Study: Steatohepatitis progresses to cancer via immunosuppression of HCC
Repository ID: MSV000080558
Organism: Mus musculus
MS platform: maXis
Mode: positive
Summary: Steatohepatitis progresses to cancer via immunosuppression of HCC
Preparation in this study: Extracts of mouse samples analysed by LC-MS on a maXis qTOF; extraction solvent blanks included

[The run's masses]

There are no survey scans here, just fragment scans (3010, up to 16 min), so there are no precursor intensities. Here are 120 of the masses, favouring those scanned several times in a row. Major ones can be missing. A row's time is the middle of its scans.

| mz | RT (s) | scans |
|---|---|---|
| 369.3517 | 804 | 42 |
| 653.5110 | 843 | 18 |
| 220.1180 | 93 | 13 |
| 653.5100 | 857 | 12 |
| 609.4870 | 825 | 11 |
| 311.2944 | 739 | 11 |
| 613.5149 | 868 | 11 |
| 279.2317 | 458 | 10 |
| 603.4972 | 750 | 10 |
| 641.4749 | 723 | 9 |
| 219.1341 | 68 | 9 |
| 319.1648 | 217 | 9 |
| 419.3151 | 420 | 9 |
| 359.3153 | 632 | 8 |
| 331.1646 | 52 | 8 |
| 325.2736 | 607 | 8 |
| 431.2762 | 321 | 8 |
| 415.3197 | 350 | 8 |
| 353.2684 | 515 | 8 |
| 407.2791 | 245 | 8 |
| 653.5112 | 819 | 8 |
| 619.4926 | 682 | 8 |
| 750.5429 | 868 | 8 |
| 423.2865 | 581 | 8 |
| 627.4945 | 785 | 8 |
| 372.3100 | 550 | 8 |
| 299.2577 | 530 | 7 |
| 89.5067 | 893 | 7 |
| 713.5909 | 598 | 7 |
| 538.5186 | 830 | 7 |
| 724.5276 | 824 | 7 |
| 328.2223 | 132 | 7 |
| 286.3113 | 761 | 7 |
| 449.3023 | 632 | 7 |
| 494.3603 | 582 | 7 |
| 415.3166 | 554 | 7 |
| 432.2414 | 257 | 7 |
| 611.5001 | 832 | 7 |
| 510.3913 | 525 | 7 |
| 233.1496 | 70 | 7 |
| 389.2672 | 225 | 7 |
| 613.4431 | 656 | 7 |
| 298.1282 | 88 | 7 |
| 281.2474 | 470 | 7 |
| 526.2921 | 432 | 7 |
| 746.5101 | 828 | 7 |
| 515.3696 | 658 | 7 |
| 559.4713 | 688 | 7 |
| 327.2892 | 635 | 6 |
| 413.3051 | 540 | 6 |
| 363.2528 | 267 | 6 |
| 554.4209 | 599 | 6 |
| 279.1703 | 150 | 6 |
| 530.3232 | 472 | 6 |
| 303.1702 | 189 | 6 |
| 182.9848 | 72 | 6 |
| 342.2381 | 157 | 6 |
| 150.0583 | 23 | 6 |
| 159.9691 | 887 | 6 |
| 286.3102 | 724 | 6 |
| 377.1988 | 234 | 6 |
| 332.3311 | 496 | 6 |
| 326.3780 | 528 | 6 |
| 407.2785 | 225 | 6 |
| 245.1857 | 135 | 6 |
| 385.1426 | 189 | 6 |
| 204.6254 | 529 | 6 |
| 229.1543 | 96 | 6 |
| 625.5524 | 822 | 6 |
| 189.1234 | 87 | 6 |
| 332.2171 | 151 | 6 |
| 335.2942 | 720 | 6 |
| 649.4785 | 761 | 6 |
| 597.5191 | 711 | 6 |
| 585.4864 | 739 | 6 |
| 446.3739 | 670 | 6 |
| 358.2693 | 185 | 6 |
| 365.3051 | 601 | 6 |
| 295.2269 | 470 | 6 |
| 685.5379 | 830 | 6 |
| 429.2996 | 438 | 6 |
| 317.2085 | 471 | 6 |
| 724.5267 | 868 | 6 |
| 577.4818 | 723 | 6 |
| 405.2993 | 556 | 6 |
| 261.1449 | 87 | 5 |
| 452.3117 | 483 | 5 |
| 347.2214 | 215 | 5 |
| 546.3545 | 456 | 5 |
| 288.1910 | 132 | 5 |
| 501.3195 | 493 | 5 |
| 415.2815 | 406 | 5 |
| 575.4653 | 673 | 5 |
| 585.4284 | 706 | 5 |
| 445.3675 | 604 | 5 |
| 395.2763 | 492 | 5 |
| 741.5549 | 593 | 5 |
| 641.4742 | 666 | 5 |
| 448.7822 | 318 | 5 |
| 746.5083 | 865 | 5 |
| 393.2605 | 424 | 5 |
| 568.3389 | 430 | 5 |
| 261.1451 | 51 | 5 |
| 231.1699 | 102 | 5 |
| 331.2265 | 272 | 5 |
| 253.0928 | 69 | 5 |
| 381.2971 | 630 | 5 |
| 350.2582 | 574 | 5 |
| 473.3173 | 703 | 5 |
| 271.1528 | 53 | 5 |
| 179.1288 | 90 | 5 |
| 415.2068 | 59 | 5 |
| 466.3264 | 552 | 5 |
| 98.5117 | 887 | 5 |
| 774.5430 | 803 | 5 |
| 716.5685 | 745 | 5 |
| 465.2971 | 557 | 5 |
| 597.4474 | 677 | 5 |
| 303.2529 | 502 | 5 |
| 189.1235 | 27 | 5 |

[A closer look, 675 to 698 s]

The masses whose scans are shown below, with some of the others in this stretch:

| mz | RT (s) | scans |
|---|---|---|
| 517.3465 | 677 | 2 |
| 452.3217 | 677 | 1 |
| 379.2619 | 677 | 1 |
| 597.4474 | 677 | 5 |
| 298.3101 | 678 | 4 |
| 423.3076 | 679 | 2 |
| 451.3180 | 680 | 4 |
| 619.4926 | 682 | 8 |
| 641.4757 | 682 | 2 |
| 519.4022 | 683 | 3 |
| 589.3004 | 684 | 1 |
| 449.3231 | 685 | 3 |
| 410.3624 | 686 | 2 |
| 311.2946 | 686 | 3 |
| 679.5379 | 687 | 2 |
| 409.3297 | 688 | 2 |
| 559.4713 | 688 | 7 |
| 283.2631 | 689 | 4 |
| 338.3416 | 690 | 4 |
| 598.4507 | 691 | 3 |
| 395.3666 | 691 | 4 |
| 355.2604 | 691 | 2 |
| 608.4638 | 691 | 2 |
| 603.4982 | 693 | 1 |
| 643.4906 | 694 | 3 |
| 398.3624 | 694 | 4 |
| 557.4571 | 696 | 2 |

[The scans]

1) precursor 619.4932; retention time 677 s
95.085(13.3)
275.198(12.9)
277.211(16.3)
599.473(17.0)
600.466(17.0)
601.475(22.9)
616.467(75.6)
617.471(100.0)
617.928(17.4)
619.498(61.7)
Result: Fragments with one fitting formula: 95.085 C7H11+.

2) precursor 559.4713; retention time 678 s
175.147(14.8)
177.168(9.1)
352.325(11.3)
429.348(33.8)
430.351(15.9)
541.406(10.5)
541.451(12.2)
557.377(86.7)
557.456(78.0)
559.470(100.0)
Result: Best ion formula, uncertain: C36H63O4+.

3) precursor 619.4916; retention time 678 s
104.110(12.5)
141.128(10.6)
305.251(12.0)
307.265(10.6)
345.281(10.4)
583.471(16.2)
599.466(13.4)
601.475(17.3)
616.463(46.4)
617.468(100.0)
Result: Ion formula C38H67O6+; adduct and structure open. Some main peaks are unassigned, so the spectrum may be mixed.

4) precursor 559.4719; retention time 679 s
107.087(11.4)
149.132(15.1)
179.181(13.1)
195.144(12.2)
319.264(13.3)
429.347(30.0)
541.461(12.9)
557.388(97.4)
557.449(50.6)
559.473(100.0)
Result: Best ion formula, uncertain: C36H63O4+.

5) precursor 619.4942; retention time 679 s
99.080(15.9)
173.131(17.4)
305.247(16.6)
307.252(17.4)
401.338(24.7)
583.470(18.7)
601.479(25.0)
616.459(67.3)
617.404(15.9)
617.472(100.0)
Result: Best ion formula, uncertain: C38H67O6+.

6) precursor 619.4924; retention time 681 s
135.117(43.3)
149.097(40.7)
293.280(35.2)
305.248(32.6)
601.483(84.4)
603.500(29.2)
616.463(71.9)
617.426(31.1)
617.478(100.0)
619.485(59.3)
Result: Losses from the precursor: H2O to 601.483. Fragments with one fitting formula: 135.117 C10H15+.

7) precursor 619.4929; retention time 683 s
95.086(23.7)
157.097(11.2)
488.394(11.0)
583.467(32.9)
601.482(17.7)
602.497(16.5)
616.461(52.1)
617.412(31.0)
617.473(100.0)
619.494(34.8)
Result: Best ion formula, uncertain: C38H67O6+.

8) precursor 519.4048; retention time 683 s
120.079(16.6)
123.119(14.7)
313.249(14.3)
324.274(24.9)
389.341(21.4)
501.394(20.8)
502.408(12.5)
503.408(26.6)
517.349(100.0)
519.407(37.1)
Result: Losses from the precursor: H2O to 501.394.

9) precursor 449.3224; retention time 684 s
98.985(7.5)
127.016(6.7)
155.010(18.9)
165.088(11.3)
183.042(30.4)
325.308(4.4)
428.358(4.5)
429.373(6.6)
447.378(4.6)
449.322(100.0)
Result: Best ion formula, uncertain: C25H46NaO5+.
Peak assignments:
- 165.088 C8H14NaO2+
- 449.322 C25H46NaO5+ (precursor)

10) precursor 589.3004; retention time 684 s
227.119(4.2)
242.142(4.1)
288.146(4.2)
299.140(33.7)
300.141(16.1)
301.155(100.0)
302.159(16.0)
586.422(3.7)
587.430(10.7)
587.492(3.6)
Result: C33H41N4O6+; most likely C33H40N4O6 as [M+H]+. No structure assigned. Estimated probability 0.74.
Candidates for C33H40N4O6 [M+H]+, with the chance of each:
- CCC1=C(C)C(=Cc2[nH]c(Cc3[nH]c(C=C4NC(=O)C(CC)=C4C)c(C)c3CCC(=O)O)c(CCC(=O)O)c2C)NC1=O, p=0.25
- CCC1=C(C)C(=Cc2[nH]c(Cc3[nH]c(C=C4NC(=O)C(C)=C4CC)c(C)c3CCC(=O)O)c(CCC(=O)O)c2C)NC1=O, p=0.20
- CCC1=C(C)C(=O)N=C1Cc1[nH]c(Cc2[nH]c(CC3=NC(=O)C(C)=C3CC)c(C)c2CCC(=O)O)c(CCC(=O)O)c1C, p=0.06
- CCC1=C(C)C(=O)NC1=Cc1[nH]c(Cc2[nH]c(CC3=NC(=O)C(C)=C3CC)c(CCC(=O)O)c2C)c(C)c1CCC(=O)O, p=0.04
- something else, p=0.45
Peak assignments:
- 299.140 C17H19N2O3+
- 301.155 C17H21N2O3+

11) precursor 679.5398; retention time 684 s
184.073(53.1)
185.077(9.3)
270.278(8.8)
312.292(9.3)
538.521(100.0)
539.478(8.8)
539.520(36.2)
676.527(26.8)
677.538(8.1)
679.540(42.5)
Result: Ion formula C36H76N2O7P+; adduct and structure open. Estimated probability 0.93. Likely class: Organic phosphoric acids and derivatives. A better scan would help confirm this.
Peak assignments:
- 184.073 C5H15NO4P+
- 270.278 C17H36NO+
- 538.521 C34H68NO3+
- 539.478 C32H63N2O4+
- 679.540 C36H76N2O7P+ (precursor)

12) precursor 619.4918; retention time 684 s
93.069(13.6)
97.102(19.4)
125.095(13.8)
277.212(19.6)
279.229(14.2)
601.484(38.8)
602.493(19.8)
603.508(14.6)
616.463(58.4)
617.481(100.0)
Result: Best ion formula, uncertain: C38H67O6+.

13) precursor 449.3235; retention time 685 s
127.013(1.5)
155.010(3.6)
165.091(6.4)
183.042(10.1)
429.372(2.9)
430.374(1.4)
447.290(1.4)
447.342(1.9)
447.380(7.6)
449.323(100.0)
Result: Best ion formula, uncertain: C25H46NaO5+.
Peak assignments:
- 165.091 C10H13O2+
- 449.323 C25H46NaO5+ (precursor)

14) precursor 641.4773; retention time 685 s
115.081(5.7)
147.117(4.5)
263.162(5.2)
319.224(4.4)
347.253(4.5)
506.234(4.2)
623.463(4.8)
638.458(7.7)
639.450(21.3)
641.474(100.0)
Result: Best ion formula, uncertain: C40H65O6+. A better scan would help confirm this.

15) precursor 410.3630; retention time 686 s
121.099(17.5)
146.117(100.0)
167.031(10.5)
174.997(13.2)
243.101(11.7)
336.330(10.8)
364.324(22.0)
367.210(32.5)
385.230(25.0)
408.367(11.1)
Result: Best ion formula, uncertain: C25H48NO3+.

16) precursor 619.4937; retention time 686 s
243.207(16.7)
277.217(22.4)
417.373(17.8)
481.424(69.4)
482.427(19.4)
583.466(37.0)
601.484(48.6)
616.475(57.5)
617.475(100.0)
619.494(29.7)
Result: Best ion formula, uncertain: C38H67O6+.

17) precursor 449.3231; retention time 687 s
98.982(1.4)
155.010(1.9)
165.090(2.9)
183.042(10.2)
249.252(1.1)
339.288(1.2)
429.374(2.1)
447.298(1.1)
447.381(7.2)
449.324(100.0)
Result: Best ion formula, uncertain: C25H46NaO5+. Another ion of the same compound would help confirm this.

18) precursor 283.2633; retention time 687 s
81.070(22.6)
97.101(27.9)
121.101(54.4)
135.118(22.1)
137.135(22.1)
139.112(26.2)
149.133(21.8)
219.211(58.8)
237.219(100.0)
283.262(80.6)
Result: Ion formula C18H35O2+; adduct and structure open. A better scan would help confirm this.

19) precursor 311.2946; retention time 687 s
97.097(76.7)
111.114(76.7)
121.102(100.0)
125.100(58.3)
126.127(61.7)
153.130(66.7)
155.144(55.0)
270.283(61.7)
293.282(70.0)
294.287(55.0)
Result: Best ion formula, uncertain: C20H39O2+. Some main peaks are unassigned, so the spectrum may be mixed.

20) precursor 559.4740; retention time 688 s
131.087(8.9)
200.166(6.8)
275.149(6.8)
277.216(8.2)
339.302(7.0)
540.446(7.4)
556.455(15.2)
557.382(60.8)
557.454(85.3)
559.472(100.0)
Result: Best ion formula, uncertain: C36H63O4+. A better scan would help confirm this.

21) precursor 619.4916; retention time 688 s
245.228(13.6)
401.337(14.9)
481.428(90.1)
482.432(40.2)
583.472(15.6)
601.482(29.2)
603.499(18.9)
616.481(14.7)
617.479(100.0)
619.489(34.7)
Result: Best ion formula, uncertain: C38H67O6+.

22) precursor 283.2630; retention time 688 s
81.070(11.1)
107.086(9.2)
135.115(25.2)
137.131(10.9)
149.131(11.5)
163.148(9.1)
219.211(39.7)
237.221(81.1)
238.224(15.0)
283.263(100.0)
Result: C18H35O2+; most likely C18H34O2 as [M+H]+. No structure assigned. Estimated probability 0.85. Likely class: Fatty Acyls.
Peak assignments:
- 81.070 C6H9+
- 107.086 C8H11+
- 149.131 C11H17+
- 219.211 C16H27+
- 237.221 C16H29O+ loss of C2H6O
- 283.263 C18H35O2+ (precursor)

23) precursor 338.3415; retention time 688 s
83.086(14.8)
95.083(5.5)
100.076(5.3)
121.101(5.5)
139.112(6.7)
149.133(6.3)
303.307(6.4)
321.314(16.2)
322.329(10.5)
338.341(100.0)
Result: C22H44NO+; most likely C22H43NO as [M+H]+. No structure assigned.

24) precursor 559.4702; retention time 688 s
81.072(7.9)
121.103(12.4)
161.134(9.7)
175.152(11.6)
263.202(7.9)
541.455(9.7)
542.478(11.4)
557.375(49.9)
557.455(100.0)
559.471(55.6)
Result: Ion formula C36H63O4+; adduct and structure open. A better scan would help confirm this.

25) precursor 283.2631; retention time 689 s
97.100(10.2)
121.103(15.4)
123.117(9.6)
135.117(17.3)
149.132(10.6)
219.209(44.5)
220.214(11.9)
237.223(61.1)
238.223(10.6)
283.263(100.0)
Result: Ion formula C18H35O2+; adduct and structure open. A better scan would help confirm this.

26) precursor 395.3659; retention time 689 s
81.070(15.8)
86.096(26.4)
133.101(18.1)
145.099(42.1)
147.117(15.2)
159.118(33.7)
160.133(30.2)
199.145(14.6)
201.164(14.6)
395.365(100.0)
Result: Fragments with one fitting formula: 160.133 C8H18NO2+, 147.117 C11H15+, 133.101 C10H13+, 86.096 C5H12N+, 81.070 C6H9+.

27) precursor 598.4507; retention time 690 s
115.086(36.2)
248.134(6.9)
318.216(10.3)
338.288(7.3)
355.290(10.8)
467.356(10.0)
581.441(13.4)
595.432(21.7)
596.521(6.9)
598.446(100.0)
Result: Fragments with one fitting formula: 115.086 C5H11N2O+.

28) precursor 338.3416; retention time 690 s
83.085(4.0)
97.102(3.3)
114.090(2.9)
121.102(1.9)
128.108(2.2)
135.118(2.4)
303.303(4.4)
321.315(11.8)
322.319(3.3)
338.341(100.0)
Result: A weak lead: FA 22:1 amide, C22H43NO, [M+H]+. Estimated probability 0.50.
Peak assignments:
- 83.085 C6H11+
- 97.102 C7H13+
- 128.108 C7H14NO+
- 303.303 C22H39+ loss of H2O + NH3
- 321.315 C22H41O+ loss of NH3
- 338.341 C22H44NO+ (precursor)

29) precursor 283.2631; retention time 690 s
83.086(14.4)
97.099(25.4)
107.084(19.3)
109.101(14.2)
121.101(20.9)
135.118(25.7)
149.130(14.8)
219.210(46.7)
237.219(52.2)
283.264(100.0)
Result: Ion formula C18H35O2+; adduct and structure open. A better scan would help confirm this.

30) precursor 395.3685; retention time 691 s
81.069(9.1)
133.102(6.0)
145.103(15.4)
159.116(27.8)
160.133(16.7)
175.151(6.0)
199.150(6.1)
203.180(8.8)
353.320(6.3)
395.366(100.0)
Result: Fragments with one fitting formula: 160.133 C8H18NO2+, 159.116 C12H15+.

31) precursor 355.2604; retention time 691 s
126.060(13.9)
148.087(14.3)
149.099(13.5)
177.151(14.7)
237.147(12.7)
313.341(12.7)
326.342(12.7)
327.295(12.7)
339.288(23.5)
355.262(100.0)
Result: No confident match or formula.

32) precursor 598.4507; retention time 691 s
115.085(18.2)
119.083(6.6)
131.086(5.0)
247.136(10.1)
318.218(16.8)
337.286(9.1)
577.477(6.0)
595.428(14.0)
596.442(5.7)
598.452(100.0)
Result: Fragments with one fitting formula: 131.086 C10H11+.

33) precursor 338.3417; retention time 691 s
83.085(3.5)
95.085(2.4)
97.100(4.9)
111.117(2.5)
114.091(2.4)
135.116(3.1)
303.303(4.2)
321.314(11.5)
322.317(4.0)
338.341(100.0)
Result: [M+H]+ of FA 22:1 amide, C22H43NO; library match, given at the level the spectrum supports. Double-bond position and branching are not determined. (fatty acid amide).
Peak assignments:
- 83.085 C6H11+
- 95.085 C7H11+
- 97.100 C7H13+
- 111.117 C8H15+
- 114.091 C6H12NO+
- 135.116 C10H15+
- 303.303 C22H39+ loss of H2O + NH3
- 321.314 C22H41O+ loss of NH3
- 338.341 C22H44NO+ (precursor)

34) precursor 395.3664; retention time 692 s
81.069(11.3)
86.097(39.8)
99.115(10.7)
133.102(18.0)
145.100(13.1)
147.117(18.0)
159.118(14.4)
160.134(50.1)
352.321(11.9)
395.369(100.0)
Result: Fragments with one fitting formula: 147.117 C11H15+, 145.100 C11H13+, 86.097 C5H12N+.

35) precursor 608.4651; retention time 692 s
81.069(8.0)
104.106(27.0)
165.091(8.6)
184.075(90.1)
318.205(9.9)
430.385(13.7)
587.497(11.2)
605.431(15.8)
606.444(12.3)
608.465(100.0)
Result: LPC 24:0, C32H66NO7P, [M+H]+; lysophosphatidylcholine by its class-specific fragments. The spectrum gives chain length, not branching or attachment site.
Peak assignments:
- 81.069 C6H9+
- 104.106 C5H14NO+
- 165.091 C10H13O2+
- 318.205 C19H28NO3+
- 608.465 C32H67NO7P+ (precursor)

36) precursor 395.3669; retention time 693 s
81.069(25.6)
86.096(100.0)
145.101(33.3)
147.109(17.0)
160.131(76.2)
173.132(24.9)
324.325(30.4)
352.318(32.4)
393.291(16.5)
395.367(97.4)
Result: Fragments with one fitting formula: 173.132 C13H17+, 145.101 C11H13+, 86.096 C5H12N+.

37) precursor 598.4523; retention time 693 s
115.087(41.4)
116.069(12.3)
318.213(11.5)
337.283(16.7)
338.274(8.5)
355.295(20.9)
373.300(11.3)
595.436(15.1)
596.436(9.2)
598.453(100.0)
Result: Fragments with one fitting formula: 115.087 C5H11N2O+.

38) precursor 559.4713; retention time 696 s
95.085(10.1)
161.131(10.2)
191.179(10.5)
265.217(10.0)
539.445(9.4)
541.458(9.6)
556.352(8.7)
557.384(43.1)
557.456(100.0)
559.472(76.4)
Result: Ion formula C36H63O4+; adduct and structure open.

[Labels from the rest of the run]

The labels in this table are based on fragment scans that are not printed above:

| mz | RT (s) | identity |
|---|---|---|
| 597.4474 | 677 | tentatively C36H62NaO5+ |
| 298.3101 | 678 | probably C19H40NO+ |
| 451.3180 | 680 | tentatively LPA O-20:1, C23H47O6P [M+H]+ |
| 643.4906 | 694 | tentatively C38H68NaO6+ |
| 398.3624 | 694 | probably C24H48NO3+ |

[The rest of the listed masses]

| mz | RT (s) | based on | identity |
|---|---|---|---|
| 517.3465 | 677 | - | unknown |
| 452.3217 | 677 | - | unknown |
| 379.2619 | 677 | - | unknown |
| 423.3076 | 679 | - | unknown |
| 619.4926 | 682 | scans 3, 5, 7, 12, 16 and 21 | probably C38H67O6+ (the spectrum may be mixed) |
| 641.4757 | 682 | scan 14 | tentatively C40H65O6+ |
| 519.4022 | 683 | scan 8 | unknown |
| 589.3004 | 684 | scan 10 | probably C33H40N4O6 [M+H]+ |
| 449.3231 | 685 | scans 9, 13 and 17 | tentatively C25H46NaO5+ |
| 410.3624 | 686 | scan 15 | tentatively C25H48NO3+ |
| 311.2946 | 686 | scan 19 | tentatively C20H39O2+ (the spectrum may be mixed) |
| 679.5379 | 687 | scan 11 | probably C36H76N2O7P+ |
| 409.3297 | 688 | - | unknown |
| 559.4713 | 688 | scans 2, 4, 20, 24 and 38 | tentatively C36H63O4+ |
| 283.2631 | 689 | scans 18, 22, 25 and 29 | probably C18H34O2 [M+H]+ |
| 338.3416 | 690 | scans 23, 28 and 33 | putatively FA 22:1 amide, C22H43NO [M+H]+, usually a lab contaminant |
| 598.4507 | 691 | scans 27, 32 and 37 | unknown |
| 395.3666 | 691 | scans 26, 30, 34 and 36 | unknown |
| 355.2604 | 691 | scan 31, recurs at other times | unknown (perhaps background, or a peak's tail) |
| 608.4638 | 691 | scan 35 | LPC 24:0, C32H66NO7P [M+H]+ |
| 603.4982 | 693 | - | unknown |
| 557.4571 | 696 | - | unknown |